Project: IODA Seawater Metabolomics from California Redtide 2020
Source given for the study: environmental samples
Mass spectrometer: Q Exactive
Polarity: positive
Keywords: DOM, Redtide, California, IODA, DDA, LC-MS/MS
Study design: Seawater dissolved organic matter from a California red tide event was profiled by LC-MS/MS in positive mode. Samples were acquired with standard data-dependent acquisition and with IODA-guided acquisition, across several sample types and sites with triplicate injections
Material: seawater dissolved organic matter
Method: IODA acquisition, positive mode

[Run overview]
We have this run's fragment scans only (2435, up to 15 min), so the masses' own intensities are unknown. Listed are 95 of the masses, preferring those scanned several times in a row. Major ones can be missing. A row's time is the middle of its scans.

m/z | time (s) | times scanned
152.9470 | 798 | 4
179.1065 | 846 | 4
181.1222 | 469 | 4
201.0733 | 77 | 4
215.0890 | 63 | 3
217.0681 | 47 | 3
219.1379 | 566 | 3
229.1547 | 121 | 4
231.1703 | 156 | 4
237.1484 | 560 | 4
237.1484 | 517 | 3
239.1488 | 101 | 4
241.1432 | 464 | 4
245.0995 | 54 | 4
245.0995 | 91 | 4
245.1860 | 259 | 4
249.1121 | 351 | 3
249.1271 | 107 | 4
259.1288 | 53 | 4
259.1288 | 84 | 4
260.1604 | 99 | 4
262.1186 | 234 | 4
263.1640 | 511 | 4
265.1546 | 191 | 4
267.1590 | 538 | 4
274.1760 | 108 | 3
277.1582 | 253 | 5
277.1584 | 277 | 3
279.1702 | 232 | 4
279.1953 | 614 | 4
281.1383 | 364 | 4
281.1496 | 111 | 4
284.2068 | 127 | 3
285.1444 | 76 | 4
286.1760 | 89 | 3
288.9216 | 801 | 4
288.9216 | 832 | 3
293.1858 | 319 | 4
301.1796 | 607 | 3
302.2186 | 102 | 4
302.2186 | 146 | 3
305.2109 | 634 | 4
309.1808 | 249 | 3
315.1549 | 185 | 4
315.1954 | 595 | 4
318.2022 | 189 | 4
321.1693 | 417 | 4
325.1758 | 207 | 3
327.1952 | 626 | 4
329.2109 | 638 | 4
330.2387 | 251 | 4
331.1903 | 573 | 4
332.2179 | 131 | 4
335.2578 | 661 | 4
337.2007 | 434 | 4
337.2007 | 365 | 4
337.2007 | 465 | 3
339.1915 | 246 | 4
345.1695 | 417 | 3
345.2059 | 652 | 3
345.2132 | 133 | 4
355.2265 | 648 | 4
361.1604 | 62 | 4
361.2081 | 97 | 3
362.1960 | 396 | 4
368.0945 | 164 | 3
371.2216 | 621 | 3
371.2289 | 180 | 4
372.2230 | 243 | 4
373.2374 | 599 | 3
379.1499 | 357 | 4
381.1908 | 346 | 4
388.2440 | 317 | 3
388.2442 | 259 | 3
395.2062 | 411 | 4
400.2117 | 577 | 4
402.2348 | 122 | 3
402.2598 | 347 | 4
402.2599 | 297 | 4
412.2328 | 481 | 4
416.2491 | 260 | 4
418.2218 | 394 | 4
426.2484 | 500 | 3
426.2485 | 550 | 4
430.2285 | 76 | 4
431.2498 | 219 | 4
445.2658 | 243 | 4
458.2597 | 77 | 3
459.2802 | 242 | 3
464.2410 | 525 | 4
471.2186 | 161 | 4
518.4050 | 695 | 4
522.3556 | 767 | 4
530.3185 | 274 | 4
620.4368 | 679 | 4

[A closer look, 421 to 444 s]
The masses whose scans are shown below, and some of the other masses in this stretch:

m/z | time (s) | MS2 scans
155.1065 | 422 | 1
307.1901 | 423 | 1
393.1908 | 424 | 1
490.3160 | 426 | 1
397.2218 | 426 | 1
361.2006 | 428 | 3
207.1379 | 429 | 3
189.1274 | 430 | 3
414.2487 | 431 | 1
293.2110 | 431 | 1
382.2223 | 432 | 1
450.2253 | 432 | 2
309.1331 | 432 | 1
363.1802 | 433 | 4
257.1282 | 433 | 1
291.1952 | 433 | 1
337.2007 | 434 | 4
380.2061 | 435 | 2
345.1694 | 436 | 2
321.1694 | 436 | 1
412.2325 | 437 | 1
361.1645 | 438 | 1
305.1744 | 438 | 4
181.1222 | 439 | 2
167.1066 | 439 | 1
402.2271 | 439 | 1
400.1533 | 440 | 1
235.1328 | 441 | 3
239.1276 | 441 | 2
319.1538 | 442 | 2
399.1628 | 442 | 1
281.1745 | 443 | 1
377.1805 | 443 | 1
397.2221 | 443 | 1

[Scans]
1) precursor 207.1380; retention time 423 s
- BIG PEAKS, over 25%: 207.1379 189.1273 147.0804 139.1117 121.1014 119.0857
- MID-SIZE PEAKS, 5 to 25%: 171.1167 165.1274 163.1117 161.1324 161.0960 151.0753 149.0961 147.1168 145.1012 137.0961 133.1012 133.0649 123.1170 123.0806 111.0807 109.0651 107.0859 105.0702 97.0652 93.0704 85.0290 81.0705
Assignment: Fragment formulas: 189.1273 C13H17O+, 147.0804 C10H11O+, 139.1117 C9H15O+, 119.0857 C9H11+. The ion is C13H19O2+. Estimated probability 1.00.

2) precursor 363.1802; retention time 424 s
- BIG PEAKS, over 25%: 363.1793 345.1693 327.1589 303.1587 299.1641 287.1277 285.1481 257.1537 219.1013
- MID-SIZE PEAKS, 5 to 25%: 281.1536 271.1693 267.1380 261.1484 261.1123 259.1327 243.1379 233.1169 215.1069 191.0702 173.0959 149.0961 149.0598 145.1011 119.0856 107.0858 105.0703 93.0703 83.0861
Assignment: The ion is C20H27O6+. Estimated probability 1.00.

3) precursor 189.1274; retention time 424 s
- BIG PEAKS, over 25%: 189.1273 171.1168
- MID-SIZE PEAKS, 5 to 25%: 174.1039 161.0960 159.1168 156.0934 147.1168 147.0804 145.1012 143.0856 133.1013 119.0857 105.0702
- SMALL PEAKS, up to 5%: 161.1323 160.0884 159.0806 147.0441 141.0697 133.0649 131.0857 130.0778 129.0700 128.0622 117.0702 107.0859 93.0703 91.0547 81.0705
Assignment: Assigned product ions: 171.1168 C13H15+, 147.1168 C11H15+, 147.0804 C10H11O+, 119.0857 C9H11+. The ion is C13H17O+. Estimated probability 1.00.

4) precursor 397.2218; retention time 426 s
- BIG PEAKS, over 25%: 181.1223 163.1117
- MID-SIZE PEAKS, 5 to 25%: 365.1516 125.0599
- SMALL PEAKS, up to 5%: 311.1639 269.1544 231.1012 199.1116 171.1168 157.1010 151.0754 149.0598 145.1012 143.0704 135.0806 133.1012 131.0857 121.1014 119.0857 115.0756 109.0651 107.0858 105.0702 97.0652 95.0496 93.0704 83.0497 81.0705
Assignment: Tentative composition C21H33O7+. Estimated probability 0.77.

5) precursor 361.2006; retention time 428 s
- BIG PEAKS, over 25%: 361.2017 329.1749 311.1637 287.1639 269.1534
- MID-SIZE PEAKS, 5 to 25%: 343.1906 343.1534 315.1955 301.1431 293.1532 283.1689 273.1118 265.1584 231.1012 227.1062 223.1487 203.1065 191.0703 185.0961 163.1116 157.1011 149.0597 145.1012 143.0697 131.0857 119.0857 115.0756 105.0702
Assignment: Fragments: 329.1749 C20H25O4+, 311.1637 C20H23O3+, 269.1534 C18H21O2+. The ion is C21H29O5+. Estimated probability 1.00.

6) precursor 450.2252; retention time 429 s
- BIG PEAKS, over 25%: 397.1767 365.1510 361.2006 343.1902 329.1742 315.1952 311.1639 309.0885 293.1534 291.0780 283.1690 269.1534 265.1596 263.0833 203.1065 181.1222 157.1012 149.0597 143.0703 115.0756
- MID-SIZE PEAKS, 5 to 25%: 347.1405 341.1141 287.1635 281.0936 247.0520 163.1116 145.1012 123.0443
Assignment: Reads as calcium adduct ion (CaC18H38N2O8+). Estimated probability 0.58.

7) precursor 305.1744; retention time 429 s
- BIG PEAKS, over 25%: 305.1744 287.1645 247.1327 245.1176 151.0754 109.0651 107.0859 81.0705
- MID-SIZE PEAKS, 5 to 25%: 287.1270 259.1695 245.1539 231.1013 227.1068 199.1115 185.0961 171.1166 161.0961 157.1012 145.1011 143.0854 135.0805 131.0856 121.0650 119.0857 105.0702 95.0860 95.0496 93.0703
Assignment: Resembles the [M+H]+ spectrum of parthenolide (C=C1C(=O)OC2C1CCC(C)=CCCC1(C)OC21, m/z 249.1485); the precursor differs by +C3H4O. Likely C18H24O4, observed as [M+H]+. The formula is firmer than the structure.

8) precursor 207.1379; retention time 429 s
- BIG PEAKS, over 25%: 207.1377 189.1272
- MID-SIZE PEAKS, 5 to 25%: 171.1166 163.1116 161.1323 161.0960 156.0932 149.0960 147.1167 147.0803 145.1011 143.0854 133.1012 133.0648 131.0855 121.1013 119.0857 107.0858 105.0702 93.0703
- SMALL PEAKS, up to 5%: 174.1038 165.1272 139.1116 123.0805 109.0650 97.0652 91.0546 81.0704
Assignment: The ion is C13H19O2+. Estimated probability 1.00.

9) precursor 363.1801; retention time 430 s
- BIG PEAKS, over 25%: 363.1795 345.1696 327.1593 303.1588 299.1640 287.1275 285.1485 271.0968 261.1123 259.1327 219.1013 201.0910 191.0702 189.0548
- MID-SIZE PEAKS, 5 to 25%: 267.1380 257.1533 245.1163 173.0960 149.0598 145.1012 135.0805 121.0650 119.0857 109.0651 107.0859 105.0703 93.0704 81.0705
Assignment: The ion is C20H27O6+. Estimated probability 1.00.

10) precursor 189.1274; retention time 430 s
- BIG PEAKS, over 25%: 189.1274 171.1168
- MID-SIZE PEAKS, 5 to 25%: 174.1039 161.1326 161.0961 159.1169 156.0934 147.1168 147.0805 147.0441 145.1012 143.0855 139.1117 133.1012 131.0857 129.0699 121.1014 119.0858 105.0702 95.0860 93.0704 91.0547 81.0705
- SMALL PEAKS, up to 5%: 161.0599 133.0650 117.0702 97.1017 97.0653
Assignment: Peaks explained: 171.1168 C13H15+, 119.0858 C9H11+. The ion is C13H17O+. Estimated probability 1.00.

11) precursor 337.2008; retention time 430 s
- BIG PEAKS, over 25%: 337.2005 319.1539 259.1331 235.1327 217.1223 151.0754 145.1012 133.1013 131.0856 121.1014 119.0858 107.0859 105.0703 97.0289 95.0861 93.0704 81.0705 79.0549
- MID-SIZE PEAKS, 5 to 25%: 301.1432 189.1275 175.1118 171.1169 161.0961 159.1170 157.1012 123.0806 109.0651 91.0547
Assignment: Peaks explained: 235.1327 C14H19O3+, 151.0754 C9H11O2+, 119.0858 C9H11+, 97.0289 C5H5O2+. Likely formula C19H28O5 ([M+H]+, ion C19H29O5+). Estimated probability 0.74.

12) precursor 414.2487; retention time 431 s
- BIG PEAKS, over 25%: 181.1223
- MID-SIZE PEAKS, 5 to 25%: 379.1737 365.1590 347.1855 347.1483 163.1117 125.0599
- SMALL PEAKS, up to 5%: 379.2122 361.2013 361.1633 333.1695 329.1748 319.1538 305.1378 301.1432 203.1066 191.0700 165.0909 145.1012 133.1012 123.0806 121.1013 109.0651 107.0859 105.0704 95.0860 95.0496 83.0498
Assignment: Fragments: 347.1855 C20H27O5+, 181.1223 C11H17O2+, 163.1117 C11H15O+, 125.0599 C7H9O2+. Likely formula C21H32O7 ([M+NH4]+, ion C21H36NO7+). Estimated probability 0.93.

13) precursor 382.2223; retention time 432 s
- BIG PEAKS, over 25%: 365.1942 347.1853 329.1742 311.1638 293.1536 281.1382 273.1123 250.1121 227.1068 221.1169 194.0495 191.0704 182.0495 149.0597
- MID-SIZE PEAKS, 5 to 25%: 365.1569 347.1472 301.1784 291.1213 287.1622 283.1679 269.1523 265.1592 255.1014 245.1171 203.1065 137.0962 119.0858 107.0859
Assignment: Mass differences fit H2O + NH3 to 347.1853. Likely formula C20H28O6 ([M+NH4]+, ion C20H32NO6+). Estimated probability 0.98.

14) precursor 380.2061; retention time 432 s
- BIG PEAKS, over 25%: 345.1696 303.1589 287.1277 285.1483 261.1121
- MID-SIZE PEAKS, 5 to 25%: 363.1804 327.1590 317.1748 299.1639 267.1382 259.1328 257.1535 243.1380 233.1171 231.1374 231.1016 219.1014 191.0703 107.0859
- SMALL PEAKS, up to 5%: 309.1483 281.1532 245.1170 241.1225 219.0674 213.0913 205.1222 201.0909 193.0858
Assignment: Assigned product ions: 345.1696 C20H25O5+, 303.1589 C18H23O4+, 287.1277 C17H19O4+, 285.1483 C18H21O3+, 261.1121 C15H17O4+, 259.1328 C16H19O3+. Likely formula C20H26O6 ([M+NH4]+, ion C20H30NO6+). Estimated probability 0.99.

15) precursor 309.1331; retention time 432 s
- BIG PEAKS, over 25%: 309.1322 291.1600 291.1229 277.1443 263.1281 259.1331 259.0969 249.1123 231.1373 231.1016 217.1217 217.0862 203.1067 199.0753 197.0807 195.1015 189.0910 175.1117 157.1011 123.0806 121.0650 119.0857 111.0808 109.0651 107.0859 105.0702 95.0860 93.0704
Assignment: The ion is C16H21O6+. Estimated probability 1.00.

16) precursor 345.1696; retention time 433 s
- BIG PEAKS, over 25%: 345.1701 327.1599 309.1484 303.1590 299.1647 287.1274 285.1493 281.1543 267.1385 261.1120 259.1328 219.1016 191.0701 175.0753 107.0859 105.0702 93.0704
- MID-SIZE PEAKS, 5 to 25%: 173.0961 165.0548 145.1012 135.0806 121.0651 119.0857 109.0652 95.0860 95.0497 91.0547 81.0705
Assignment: Appears at about the same time as scan 14, and the two masses fit one molecule, C20H26O6, as [M+NH4]+ there and [M+H-H2O]+ here. The ion is then C20H25O5+.

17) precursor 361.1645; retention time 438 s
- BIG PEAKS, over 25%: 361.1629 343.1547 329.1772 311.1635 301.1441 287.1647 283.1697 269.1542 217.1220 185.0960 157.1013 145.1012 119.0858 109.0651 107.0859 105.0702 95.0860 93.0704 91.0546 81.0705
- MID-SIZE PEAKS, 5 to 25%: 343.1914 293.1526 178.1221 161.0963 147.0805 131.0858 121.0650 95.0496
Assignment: Mass differences fit H2O to 343.1547, C2H4O2 to 301.1441, C2H2O3 to 287.1647. Fragment formulas: 287.1647 C18H23O3+, 269.1542 C18H21O2+, 217.1220 C14H17O2+, 157.1013 C12H13+. The ion is C20H25O6+. Estimated probability 1.00.

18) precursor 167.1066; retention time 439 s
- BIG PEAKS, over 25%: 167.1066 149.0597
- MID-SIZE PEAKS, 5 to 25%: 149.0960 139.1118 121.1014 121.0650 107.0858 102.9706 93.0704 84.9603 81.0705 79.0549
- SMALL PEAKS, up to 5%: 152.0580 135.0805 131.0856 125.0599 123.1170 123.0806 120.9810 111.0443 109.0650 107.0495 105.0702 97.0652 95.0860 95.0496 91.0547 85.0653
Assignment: Mass differences fit CO to 139.1118, CO2 to 123.1170, C2H6O to 121.0650, C2H4O2 to 107.0858. Likely formula C10H14O2 ([M+H]+, ion C10H15O2+). Estimated probability 0.74.

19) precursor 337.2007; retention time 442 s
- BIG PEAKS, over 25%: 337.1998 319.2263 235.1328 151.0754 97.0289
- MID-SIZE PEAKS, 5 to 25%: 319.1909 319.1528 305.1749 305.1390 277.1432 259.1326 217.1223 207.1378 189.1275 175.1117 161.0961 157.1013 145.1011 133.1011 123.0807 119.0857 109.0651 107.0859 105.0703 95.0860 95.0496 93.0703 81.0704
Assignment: Mass differences fit H2O to 319.1909. The ion is C19H29O5+. Estimated probability 0.98.

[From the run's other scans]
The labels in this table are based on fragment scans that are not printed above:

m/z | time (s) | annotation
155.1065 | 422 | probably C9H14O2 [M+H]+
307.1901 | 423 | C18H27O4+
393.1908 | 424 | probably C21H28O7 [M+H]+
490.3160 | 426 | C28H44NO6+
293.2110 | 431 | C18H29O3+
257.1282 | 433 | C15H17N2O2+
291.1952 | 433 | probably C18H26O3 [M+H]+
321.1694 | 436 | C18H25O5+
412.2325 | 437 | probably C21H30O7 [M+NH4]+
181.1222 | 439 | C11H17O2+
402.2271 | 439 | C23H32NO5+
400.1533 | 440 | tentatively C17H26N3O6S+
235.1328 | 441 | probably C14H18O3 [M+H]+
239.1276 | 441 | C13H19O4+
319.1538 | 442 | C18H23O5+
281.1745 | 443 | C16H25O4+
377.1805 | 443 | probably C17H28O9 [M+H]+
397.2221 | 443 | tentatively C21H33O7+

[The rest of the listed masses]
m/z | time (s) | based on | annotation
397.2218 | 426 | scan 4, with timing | probably [M+H]+ of the molecule that gives 414.2487 (C21H32O7)
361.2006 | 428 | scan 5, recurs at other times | C21H29O5+ (perhaps background, or a peak's tail)
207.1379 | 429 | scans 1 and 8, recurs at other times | C13H19O2+ (perhaps background, or a peak's tail)
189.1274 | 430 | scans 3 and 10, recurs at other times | C13H17O+ (perhaps background, or a peak's tail)
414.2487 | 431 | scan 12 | probably C21H32O7 [M+NH4]+
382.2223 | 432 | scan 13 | probably C20H28O6 [M+NH4]+
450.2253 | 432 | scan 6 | probably a calcium adduct ion
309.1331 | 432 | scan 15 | C16H21O6+
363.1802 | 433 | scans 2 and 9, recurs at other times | C20H27O6+ (perhaps background, or a peak's tail)
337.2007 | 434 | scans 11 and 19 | probably C19H28O5 [M+H]+
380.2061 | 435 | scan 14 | probably C20H26O6 [M+NH4]+
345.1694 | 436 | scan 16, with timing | probably [M+H-H2O]+ of the molecule that gives 380.2061 (C20H26O6)
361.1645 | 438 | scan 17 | C20H25O6+
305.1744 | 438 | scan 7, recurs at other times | probably C18H24O4 [M+H]+ (perhaps background, or a peak's tail)
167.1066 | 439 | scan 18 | probably C10H14O2 [M+H]+
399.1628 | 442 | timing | probably [M+Na]+ of the molecule that gives 377.1805 (C17H28O9)

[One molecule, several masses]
- At 431 s, 2 masses probably come from one molecule, C21H32O7: 414.2487 [M+NH4]+ and 397.2218 [M+H]+.
- At 435 s, 2 masses probably come from one molecule, C20H26O6: 380.2061 [M+NH4]+ and 345.1694 [M+H-H2O]+.
- At 443 s, 2 masses probably come from one molecule, C17H28O9: 377.1805 [M+H]+ and 399.1628 [M+Na]+.